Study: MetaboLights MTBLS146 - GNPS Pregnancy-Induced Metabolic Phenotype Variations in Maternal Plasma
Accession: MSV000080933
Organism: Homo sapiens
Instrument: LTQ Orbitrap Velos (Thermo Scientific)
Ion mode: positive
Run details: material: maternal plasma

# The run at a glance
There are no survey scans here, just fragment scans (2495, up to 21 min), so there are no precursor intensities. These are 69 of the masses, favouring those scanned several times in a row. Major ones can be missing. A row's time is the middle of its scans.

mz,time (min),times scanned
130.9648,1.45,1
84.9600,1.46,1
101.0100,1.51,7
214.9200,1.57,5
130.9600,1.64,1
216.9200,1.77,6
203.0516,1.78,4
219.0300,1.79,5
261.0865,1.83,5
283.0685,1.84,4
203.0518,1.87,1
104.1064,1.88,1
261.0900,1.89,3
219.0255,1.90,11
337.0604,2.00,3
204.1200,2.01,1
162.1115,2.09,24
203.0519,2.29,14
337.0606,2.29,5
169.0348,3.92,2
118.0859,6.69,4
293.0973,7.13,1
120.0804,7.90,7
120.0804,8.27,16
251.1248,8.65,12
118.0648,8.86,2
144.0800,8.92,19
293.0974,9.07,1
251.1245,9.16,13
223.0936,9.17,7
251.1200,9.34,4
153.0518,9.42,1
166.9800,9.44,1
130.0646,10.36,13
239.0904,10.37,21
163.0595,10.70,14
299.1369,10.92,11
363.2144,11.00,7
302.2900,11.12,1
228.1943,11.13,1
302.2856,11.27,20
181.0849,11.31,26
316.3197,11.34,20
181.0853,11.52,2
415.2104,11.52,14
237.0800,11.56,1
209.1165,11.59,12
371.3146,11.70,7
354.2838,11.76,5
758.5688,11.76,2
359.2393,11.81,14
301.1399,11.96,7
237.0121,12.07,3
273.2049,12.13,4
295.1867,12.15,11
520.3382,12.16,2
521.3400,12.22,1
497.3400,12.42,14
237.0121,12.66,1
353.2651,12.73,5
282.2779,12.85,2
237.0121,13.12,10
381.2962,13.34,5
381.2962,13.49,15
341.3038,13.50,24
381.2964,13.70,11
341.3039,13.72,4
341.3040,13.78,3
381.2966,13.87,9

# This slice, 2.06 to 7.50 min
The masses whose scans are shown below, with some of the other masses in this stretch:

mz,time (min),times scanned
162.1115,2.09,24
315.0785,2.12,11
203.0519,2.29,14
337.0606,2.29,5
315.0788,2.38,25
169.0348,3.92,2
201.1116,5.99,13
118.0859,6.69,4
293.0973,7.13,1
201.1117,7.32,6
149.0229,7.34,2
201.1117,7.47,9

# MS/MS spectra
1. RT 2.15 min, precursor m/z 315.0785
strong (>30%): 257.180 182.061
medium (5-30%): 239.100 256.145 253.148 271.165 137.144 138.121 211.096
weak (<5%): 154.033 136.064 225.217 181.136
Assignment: Tentative composition C10H16N2NaO8+. A better scan would help confirm this. Much of the strong signal is not assigned to this ion.

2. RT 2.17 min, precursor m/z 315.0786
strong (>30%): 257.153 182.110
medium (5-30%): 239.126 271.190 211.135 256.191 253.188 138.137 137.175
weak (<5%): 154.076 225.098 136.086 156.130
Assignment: Tentative composition C10H16N2NaO8+. A better scan would help confirm this. Much of the strong signal is not assigned to this ion.

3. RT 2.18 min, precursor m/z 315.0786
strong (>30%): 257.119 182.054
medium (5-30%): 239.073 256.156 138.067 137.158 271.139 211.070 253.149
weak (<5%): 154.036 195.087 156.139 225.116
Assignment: Tentative composition C10H16N2NaO8+. A better scan would help confirm this. Much of the strong signal is not assigned to this ion.

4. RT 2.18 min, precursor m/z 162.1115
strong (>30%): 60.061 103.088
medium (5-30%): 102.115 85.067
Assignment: Tentative composition C7H16NO3+. A better scan would help confirm this. Much of the strong signal is not assigned to this ion.

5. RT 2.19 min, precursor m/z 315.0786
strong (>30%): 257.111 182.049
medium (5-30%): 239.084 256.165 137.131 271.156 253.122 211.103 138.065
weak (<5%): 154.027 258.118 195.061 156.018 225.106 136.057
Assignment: Tentative composition C10H16N2NaO8+. A better scan would help confirm this. Much of the strong signal is not assigned to this ion.

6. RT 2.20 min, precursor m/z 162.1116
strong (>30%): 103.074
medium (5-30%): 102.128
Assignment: Tentative composition C7H16NO3+. A better scan would help confirm this.
Peaks:
103.074 = C5H11O2+ loss of C2H5NO

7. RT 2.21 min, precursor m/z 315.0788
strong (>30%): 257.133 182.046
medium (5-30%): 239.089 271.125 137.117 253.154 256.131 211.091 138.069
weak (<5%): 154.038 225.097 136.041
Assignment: Tentative composition C10H16N2NaO8+. A better scan would help confirm this. Much of the strong signal is not assigned to this ion.

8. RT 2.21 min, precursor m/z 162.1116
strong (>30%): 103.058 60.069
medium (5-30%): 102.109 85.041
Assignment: Tentative composition C7H16NO3+. A better scan would help confirm this. Much of the strong signal is not assigned to this ion.

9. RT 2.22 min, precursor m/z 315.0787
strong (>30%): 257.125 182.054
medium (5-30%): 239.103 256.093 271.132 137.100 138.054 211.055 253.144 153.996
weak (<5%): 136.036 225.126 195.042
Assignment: Tentative composition C10H16N2NaO8+. A better scan would help confirm this. Much of the strong signal is not assigned to this ion.

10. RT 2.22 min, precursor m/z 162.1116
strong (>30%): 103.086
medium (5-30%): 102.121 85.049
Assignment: Tentative composition C7H16NO3+. A better scan would help confirm this. Much of the strong signal is not assigned to this ion.

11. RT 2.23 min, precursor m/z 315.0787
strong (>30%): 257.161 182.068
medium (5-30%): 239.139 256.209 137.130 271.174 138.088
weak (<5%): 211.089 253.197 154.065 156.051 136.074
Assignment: Tentative composition C10H16N2NaO8+. A better scan would help confirm this. Much of the strong signal is not assigned to this ion.

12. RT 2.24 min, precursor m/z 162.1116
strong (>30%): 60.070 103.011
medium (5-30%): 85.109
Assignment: Tentative composition C7H16NO3+. Much of the strong signal is not assigned to this ion.

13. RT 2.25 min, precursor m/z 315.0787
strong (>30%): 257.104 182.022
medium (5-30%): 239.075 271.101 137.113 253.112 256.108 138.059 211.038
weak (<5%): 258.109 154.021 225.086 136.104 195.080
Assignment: Ion formula C10H16N2NaO8+; adduct and structure open. A better scan would help confirm this. Much of the strong signal is not assigned to this ion.

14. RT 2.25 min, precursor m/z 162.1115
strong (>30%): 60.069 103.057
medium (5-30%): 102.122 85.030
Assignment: Tentative composition C7H16NO3+. A better scan would help confirm this. Much of the strong signal is not assigned to this ion.

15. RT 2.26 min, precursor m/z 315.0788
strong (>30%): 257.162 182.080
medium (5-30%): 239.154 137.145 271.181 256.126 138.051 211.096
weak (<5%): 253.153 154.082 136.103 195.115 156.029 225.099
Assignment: Tentative composition C10H16N2NaO8+. A better scan would help confirm this. Much of the strong signal is not assigned to this ion.

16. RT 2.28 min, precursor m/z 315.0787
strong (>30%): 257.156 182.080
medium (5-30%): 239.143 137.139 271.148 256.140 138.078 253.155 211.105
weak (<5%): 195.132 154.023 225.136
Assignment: Tentative composition C10H16N2NaO8+. A better scan would help confirm this. Much of the strong signal is not assigned to this ion.

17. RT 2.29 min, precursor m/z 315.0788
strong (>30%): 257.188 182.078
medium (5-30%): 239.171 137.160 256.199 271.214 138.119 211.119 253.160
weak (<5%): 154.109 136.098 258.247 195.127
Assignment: Tentative composition C10H16N2NaO8+. A better scan would help confirm this. Much of the strong signal is not assigned to this ion.

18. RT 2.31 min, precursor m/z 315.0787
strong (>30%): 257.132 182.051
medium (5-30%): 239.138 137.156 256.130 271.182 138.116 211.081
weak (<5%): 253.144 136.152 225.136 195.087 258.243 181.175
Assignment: Ion formula C10H16N2NaO8+; adduct and structure open. A better scan would help confirm this. Much of the strong signal is not assigned to this ion.

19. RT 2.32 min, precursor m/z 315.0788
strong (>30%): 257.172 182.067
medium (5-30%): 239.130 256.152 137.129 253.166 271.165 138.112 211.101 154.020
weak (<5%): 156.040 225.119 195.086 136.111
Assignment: Tentative composition C10H16N2NaO8+. A better scan would help confirm this. Much of the strong signal is not assigned to this ion.

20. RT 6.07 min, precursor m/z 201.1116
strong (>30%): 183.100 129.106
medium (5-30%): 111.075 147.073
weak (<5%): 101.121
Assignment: Tentative composition C10H17O4+. A better scan would help confirm this. Much of the strong signal is not assigned to this ion.

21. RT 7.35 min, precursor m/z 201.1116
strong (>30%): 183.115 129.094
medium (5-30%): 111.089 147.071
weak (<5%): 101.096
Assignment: Tentative composition C10H17O4+. A better scan would help confirm this. Much of the strong signal is not assigned to this ion.

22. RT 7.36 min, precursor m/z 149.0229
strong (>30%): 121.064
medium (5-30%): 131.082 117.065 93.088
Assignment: Tentative composition C8H5O3+. Much of the strong signal is not assigned to this ion.

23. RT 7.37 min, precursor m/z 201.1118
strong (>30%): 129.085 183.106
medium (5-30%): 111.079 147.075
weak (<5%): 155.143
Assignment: Tentative composition C10H17O4+. A better scan would help confirm this. Much of the strong signal is not assigned to this ion.

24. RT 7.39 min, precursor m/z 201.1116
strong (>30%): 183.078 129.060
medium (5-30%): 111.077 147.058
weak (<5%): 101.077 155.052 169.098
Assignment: Tentative composition C10H17O4+. A better scan would help confirm this. Much of the strong signal is not assigned to this ion.

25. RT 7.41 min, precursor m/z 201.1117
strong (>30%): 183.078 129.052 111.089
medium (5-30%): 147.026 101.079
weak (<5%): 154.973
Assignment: Tentative composition C10H17O4+. A better scan would help confirm this. Much of the strong signal is not assigned to this ion.

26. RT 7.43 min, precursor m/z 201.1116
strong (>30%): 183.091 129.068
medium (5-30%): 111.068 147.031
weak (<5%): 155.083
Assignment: Tentative composition C10H17O4+. A better scan would help confirm this. Much of the strong signal is not assigned to this ion.

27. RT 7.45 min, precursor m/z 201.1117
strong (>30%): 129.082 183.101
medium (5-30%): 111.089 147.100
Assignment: Tentative composition C10H17O4+. A better scan would help confirm this. Much of the strong signal is not assigned to this ion.

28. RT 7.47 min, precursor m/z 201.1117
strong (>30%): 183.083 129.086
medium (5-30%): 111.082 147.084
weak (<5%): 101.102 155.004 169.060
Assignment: Tentative composition C10H17O4+. A better scan would help confirm this. Much of the strong signal is not assigned to this ion.

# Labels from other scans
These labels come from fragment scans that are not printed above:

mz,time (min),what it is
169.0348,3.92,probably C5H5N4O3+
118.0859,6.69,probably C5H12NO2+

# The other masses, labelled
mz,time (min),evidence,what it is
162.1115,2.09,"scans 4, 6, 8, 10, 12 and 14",tentatively C7H16NO3+ (the spectrum may be mixed)
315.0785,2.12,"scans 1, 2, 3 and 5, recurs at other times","tentatively C10H16N2NaO8+ (the spectrum may be mixed) (perhaps background, or a peak's tail)"
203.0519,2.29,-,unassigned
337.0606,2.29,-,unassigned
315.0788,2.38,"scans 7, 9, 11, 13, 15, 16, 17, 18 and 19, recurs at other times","tentatively C10H16N2NaO8+ (the spectrum may be mixed) (perhaps background, or a peak's tail)"
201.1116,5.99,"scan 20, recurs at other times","tentatively C10H17O4+ (the spectrum may be mixed) (perhaps background, or a peak's tail)"
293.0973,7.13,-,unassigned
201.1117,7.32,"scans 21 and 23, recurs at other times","tentatively C10H17O4+ (the spectrum may be mixed) (perhaps background, or a peak's tail)"
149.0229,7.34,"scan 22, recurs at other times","tentatively C8H5O3+ (the spectrum may be mixed) (perhaps background, or a peak's tail)"
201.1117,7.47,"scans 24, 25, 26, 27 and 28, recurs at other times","tentatively C10H17O4+ (the spectrum may be mixed) (perhaps background, or a peak's tail)"